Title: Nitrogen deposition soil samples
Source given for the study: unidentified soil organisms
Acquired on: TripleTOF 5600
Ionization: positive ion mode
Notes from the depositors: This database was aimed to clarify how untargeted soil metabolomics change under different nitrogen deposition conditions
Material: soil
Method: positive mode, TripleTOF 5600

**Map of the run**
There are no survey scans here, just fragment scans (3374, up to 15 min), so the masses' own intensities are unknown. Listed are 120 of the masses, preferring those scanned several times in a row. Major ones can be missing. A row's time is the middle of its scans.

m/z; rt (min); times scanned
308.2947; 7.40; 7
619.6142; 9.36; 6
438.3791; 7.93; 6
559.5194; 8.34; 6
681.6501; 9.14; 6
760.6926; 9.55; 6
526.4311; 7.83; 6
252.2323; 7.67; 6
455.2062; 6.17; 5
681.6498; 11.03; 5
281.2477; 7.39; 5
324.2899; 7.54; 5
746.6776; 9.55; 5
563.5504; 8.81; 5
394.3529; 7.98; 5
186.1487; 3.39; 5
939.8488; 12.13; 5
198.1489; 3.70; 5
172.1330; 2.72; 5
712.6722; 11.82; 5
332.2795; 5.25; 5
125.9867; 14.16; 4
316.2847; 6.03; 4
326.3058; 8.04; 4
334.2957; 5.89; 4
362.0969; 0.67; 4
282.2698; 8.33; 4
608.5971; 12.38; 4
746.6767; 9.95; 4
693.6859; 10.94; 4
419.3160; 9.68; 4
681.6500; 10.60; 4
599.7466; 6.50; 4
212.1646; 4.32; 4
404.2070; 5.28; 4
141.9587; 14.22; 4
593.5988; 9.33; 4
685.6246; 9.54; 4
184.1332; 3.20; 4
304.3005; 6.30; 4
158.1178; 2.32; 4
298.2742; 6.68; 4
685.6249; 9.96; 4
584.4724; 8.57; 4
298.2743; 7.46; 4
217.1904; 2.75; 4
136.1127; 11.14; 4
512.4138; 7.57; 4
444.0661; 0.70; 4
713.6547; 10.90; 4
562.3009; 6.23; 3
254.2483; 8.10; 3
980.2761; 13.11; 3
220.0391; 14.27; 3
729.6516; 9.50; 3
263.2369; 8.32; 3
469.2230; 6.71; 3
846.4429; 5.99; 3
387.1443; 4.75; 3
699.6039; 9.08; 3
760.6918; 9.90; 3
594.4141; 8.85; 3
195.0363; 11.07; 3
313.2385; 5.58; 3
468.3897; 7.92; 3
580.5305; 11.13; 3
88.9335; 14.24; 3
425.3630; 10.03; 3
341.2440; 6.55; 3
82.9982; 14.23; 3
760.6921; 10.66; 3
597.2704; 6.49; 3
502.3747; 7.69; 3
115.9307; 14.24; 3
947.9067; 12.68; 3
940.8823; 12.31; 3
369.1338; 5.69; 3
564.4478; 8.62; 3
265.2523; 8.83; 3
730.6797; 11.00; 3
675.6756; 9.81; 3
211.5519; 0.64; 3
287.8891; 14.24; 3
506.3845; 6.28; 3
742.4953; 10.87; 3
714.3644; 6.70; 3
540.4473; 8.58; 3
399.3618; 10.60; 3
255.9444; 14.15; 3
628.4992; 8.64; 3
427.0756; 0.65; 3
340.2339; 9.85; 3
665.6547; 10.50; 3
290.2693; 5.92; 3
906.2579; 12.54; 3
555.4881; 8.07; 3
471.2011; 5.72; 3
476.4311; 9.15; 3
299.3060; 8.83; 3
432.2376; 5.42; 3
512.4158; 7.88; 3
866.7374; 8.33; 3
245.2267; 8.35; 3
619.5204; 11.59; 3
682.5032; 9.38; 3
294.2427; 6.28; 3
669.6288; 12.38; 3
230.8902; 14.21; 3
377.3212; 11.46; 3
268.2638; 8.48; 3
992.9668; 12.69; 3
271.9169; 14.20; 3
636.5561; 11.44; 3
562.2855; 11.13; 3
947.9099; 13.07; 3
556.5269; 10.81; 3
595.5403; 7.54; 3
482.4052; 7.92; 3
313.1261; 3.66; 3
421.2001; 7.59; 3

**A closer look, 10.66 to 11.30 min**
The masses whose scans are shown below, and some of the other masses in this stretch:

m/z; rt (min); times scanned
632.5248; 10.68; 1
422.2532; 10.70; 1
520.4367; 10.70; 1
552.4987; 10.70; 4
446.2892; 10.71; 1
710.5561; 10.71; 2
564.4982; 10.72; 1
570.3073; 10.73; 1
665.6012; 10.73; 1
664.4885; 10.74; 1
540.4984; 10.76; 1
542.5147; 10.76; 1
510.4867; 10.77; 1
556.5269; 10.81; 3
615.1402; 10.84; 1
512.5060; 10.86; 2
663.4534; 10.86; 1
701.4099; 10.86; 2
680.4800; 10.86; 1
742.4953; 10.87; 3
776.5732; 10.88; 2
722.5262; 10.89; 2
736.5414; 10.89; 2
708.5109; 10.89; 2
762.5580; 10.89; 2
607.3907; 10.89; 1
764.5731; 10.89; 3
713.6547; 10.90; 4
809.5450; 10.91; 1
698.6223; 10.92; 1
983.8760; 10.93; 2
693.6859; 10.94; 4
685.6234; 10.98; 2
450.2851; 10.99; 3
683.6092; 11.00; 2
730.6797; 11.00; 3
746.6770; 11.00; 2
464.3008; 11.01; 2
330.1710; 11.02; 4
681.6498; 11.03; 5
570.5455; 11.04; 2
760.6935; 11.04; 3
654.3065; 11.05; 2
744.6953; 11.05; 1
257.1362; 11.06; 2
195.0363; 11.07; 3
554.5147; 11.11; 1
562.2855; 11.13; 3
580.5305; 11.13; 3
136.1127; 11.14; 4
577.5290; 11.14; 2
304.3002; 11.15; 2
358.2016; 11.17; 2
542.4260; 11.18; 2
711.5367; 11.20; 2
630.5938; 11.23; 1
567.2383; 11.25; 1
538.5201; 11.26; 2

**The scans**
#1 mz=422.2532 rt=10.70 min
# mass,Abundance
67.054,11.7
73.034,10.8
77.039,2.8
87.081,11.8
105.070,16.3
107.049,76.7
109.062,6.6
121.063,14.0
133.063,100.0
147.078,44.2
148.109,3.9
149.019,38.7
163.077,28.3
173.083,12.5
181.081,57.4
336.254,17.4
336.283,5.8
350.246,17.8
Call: Best ion formula, uncertain: C23H36NO6+. This ion alone may not settle the call.

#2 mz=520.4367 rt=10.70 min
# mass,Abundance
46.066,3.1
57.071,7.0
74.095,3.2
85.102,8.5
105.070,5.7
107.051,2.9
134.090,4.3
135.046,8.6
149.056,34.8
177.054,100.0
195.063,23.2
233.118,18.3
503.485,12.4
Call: Likely formula C32H54O4 ([M+NH4]+, ion C32H58NO4+).
Peak assignments: 233.118 C14H17O3+ | 195.063 C10H11O4+ | 177.054 C10H9O3+ | 135.046 C8H7O2+ | 105.070 C8H9+ | 85.102 C6H13+ | 57.071 C4H9+

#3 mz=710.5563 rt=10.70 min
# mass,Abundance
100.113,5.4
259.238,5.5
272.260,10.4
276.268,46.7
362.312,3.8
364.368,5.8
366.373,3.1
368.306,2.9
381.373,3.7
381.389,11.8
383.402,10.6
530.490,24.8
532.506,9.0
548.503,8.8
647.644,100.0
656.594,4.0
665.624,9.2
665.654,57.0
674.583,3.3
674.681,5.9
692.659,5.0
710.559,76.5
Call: Ion formula C41H76NO8+; adduct and structure open.

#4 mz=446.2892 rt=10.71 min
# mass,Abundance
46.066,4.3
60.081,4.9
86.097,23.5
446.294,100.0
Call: Best ion formula, uncertain: C26H40NO5+. This ion alone may not settle the call.
Peak assignments: 446.294 C26H40NO5+ (precursor) | 86.097 C5H12N+ | 60.081 C3H10N+ | 46.066 C2H8N+

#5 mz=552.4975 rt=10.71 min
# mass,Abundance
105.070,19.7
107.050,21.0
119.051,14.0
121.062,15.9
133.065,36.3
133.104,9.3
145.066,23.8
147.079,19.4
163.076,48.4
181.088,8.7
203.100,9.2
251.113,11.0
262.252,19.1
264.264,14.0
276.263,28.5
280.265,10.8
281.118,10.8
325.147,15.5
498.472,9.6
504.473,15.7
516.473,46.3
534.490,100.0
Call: Best ion formula, uncertain: C34H66NO4+.
Peak assignments: 534.490 C34H64NO3+ loss of H2O | 516.473 C34H62NO2+ loss of 2 H2O | 504.473 C33H62NO2+ loss of CH4O2 | 498.472 C34H60NO+ loss of 3 H2O | 280.265 C18H34NO+ | 262.252 C18H32N+ | 163.076 C10H11O2+ | 147.079 C10H11O+ | 145.066 C10H9O+ | 133.065 C9H9O+ | 119.051 C8H7O+ | 107.050 C7H7O+ | 105.070 C8H9+

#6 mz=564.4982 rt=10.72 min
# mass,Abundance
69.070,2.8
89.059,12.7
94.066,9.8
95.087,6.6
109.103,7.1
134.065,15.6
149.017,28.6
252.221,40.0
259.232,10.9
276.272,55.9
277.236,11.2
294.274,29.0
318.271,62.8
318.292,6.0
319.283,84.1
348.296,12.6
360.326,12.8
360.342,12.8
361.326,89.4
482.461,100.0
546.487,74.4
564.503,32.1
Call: Best ion formula, uncertain: C35H66NO4+.

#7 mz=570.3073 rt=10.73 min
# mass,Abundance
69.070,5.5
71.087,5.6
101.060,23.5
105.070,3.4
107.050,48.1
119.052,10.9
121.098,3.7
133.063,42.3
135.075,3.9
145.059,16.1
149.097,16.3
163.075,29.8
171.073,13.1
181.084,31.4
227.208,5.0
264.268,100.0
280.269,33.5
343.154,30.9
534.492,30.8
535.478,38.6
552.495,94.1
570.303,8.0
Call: By mass alone: 145.059 C5H9N2O3+, 71.087 C5H11+, 69.070 C5H9+. No formula scored well. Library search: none.

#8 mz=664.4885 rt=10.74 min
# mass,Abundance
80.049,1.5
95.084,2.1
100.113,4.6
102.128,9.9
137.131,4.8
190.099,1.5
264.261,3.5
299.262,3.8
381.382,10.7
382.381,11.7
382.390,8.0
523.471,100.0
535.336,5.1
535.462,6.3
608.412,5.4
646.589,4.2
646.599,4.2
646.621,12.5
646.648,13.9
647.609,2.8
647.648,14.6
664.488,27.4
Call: Level 3: PE 30:0 | C35H70NO8P | [M+H]+.
Peak assignments: 664.488 C35H71NO8P+ (precursor) | 535.336 C27H52O8P+ | 523.471 C33H63O4+ | 137.131 C10H17+ | 102.128 C6H16N+ | 100.113 C6H14N+

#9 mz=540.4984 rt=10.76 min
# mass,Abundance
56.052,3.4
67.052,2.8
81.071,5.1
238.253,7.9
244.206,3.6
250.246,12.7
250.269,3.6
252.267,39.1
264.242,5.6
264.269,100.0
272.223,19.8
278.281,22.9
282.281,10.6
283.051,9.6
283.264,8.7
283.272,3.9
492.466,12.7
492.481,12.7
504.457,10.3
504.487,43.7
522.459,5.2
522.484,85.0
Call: Ion formula C33H66NO4+; adduct and structure open.
Peak assignments: 522.484 C33H64NO3+ loss of H2O | 492.481 C32H62NO2+ loss of CH4O2 | 283.264 C18H35O2+ | 282.281 C18H36NO+ | 272.223 C15H30NO3+ | 264.269 C18H34N+ | 252.267 C17H34N+ | 238.253 C16H32N+ | 81.071 C6H9+

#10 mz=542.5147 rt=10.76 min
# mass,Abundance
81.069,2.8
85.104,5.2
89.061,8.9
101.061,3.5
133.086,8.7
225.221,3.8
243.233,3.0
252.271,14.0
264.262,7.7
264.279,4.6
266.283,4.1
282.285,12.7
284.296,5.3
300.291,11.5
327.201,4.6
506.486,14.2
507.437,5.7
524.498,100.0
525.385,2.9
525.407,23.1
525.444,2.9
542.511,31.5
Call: Best ion formula, uncertain: C33H68NO4+. This spectrum alone may not be enough to confirm it.

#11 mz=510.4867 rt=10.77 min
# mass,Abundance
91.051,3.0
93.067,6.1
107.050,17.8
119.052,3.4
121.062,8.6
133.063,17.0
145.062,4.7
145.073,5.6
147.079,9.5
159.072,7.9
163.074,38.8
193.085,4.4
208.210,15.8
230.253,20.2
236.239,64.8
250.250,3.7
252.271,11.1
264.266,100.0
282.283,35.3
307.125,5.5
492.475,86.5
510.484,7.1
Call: ceramide; Cer 32:1;O2; C32H63NO3; [M+H]+. Only the total of carbons and double bonds is known.
Peak assignments: 510.484 C32H64NO3+ (precursor) | 492.475 C32H62NO2+ loss of H2O | 264.266 C18H34N+ | 252.271 C17H34N+ | 236.239 C16H30N+ | 147.079 C10H11O+ | 107.050 C7H7O+

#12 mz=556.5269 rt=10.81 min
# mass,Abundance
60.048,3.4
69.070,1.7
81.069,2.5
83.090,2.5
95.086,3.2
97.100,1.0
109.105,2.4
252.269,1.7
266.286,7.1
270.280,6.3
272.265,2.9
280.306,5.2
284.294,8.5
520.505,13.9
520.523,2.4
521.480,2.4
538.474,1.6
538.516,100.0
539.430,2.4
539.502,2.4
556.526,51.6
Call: Likely formula C34H69NO4 ([M+H]+, ion C34H70NO4+). Class: Sphingolipids.
Peak assignments: 556.526 C34H70NO4+ (precursor) | 538.516 C34H68NO3+ loss of H2O | 520.505 C34H66NO2+ loss of 2 H2O | 284.294 C18H38NO+ | 270.280 C17H36NO+ | 266.286 C18H36N+

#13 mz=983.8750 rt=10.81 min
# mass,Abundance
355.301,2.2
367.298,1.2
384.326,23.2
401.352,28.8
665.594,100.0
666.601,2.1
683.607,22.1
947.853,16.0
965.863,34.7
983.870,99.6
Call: Precursor loses H2O to 965.863, 2 H2O to 947.853. No formula scored well. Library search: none.

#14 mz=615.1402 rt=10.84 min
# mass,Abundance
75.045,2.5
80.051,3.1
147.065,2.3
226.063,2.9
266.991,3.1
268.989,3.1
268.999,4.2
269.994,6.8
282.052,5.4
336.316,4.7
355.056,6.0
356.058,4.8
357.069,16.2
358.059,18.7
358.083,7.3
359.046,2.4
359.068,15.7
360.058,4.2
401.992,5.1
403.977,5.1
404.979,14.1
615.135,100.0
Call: By mass alone: 80.051 C5H6N+, 75.045 C3H7O2+. No formula scored well. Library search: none.

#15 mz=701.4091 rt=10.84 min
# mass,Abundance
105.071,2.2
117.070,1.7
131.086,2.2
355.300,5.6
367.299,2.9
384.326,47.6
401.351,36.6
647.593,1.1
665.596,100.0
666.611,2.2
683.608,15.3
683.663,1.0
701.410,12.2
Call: Best ion formula, uncertain: C42H63KO4P+. This ion alone may not settle the call.

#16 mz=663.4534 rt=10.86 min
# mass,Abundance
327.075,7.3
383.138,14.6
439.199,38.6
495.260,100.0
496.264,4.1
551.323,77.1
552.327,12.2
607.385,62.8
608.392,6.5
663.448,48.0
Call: Ion formula C42H64O4P+; adduct and structure open. This scan alone may not settle the call. Some main peaks are unassigned, so the spectrum may be mixed.

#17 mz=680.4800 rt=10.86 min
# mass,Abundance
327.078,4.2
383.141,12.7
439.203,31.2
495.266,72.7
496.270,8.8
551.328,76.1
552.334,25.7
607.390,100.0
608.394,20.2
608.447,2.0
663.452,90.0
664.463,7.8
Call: [M+NH4]+ of C42H63O4P, probably Tris(2,4-di-tert-butylphenyl)phosphate, CC(C)(C)c1ccc(OP(=O)(Oc2ccc(C(C)(C)C)cc2C(C)(C)C)Oc2ccc(C(C)(C)C)cc2C(C)(C)C)c(C(C)(C)C)c1. Class: Organic phosphoric acids and derivatives.
Possible structures for C42H63O4P [M+NH4]+ (probability): Tris(2,4-di-tert-butylphenyl)phosphate, CC(C)(C)c1ccc(OP(=O)(Oc2ccc(C(C)(C)C)cc2C(C)(C)C)Oc2ccc(C(C)(C)C)cc2C(C)(C)C)c(C(C)(C)C)c1: 0.71 | tris(3,5-ditert-butylphenyl) phosphate, CC(C)(C)c1cc(OP(=O)(Oc2cc(C(C)(C)C)cc(C(C)(C)C)c2)Oc2cc(C(C)(C)C)cc(C(C)(C)C)c2)cc(C(C)(C)C)c1: 0.04 | other: 0.25
Peak assignments: 663.452 C42H64O4P+ loss of NH3 | 607.390 C38H56O4P+ loss of C4H11N | 551.328 C34H48O4P+ | 495.266 C30H40O4P+ | 439.203 C26H32O4P+ | 383.141 C22H24O4P+

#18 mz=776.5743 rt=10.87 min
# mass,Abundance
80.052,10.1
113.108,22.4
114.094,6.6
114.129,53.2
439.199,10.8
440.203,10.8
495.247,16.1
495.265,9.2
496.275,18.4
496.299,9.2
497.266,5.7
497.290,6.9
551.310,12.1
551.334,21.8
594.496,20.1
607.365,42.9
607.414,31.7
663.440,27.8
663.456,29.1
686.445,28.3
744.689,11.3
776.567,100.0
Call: By mass alone: 114.129 C7H16N+, 113.108 C6H13N2+. No formula scored well. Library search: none.

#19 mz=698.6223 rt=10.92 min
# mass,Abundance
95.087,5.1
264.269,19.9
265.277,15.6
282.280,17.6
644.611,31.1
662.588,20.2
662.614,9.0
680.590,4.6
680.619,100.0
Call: Best ion formula, uncertain: C42H84NO6+. This scan alone may not settle the call.
Peak assignments: 680.619 C42H82NO5+ loss of H2O | 662.614 C42H80NO4+ loss of 2 H2O | 282.280 C18H36NO+ | 264.269 C18H34N+

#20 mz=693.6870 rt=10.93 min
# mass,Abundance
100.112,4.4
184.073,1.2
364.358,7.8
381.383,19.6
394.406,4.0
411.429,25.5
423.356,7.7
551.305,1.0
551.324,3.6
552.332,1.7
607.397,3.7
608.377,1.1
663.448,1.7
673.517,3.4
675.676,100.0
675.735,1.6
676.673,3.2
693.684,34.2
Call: Best ion formula, uncertain: C44H89N2O3+.
Peak assignments: 693.684 C44H89N2O3+ (precursor) | 675.676 C44H87N2O2+ loss of H2O | 411.429 C26H55N2O+ | 394.406 C26H52NO+ | 381.383 C24H49N2O+ | 364.358 C24H46NO+ | 100.112 C6H14N+

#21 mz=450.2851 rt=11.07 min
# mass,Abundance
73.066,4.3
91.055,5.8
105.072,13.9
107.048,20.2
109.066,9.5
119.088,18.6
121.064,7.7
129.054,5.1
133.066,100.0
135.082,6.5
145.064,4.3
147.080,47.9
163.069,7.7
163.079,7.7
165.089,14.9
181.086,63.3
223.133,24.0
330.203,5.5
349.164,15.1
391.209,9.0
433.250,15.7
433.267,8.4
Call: Likely formula C25H36O6 ([M+NH4]+, ion C25H40NO6+). Class: Benzene and substituted derivatives.
Peak assignments: 391.209 C22H31O6+ loss of C3H9N | 349.164 C19H25O6+ | 223.133 C13H19O3+ | 181.086 C10H13O3+ | 147.080 C10H11O+ | 145.064 C10H9O+ | 133.066 C9H9O+ | 129.054 C6H9O3+ | 121.064 C8H9O+ | 109.066 C7H9O+ | 107.048 C7H7O+ | 91.055 C7H7+ | 73.066 C4H9O+

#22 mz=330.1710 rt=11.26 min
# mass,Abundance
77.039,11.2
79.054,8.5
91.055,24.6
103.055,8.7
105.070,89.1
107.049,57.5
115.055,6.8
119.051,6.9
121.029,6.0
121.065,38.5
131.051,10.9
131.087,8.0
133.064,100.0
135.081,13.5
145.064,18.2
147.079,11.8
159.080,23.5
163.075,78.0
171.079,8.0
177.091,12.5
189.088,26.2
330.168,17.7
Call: Tentative: 2,2`-{Methylenebis[(4,1-phenylene)oxymethylene]}bis(oxirane) (C19H20O4, [M+NH4]+), c1cc(OCC2CO2)ccc1Cc1ccc(OCC2CO2)cc1, or a close isomer.
Peak assignments: 330.168 C19H24NO4+ (precursor) | 171.079 C12H11O+ | 163.075 C10H11O2+ | 159.080 C11H11O+ | 147.079 C10H11O+ | 145.064 C10H9O+ | 133.064 C9H9O+ | 121.065 C8H9O+ | 115.055 C9H7+ | 107.049 C7H7O+ | 103.055 C8H7+ | 91.055 C7H7+ | 79.054 C6H7+ | 77.039 C6H5+

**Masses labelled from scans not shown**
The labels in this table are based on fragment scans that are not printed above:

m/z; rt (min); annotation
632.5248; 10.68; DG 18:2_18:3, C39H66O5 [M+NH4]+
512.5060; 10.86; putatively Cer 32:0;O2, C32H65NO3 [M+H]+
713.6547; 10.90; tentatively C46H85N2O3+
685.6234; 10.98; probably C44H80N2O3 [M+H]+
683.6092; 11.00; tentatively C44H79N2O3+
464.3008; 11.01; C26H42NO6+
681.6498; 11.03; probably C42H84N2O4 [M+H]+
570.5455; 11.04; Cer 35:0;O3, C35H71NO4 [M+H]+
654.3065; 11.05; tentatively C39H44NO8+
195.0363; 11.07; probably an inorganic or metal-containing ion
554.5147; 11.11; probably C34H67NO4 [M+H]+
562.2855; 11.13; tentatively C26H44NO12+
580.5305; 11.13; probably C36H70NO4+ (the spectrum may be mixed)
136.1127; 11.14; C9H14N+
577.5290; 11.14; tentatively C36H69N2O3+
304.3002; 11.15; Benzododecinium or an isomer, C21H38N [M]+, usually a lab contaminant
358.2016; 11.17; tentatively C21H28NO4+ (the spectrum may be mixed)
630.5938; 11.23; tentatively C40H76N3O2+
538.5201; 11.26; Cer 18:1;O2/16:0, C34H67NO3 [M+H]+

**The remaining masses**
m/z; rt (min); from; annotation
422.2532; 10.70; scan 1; tentatively C23H36NO6+
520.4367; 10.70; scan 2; probably C32H54O4 [M+NH4]+
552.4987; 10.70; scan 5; tentatively C34H66NO4+
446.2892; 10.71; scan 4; tentatively C26H40NO5+
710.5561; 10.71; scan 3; probably C41H76NO8+
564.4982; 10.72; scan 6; tentatively C35H66NO4+
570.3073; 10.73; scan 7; unknown
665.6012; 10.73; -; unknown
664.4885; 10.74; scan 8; PE 30:0, C35H70NO8P [M+H]+
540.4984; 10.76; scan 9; C33H66NO4+
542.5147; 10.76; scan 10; tentatively C33H68NO4+
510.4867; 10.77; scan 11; Cer 32:1;O2, C32H63NO3 [M+H]+
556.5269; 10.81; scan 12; probably C34H69NO4 [M+H]+
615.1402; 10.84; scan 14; unknown
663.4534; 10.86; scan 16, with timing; probably [M+H]+ of the molecule that gives 680.4800 (likely Tris(2,4-di-tert-butylphenyl)phosphate), usually a lab contaminant
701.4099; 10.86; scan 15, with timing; probably [M+K]+ of the molecule that gives 680.4800 (likely Tris(2,4-di-tert-butylphenyl)phosphate), usually a lab contaminant
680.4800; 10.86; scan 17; likely Tris(2,4-di-tert-butylphenyl)phosphate, C42H63O4P [M+NH4]+, usually a lab contaminant
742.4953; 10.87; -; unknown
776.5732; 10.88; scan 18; unknown
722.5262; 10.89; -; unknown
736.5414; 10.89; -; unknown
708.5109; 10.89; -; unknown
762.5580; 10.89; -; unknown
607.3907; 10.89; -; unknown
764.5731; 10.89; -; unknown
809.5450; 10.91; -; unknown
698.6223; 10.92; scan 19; tentatively C42H84NO6+
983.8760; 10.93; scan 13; unknown
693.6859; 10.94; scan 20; tentatively C44H89N2O3+
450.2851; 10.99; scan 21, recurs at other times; probably C25H36O6 [M+NH4]+ (perhaps background, or a peak's tail)
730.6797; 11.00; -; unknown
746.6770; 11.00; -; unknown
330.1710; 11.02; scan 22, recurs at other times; tentatively 2,2`-{Methylenebis[(4,1-phenylene)oxymethylene]}bis(oxirane) or an isomer, C19H20O4 [M+NH4]+, usually a lab contaminant (perhaps background, or a peak's tail)
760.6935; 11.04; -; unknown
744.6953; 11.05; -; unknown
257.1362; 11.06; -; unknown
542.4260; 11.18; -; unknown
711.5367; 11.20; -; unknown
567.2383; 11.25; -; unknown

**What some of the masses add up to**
- At 10.86 min, 3 masses probably come from one molecule, likely Tris(2,4-di-tert-butylphenyl)phosphate (C42H63O4P), usually a lab contaminant: 680.4800 [M+NH4]+, 663.4534 [M+H]+ and 701.4099 [M+K]+.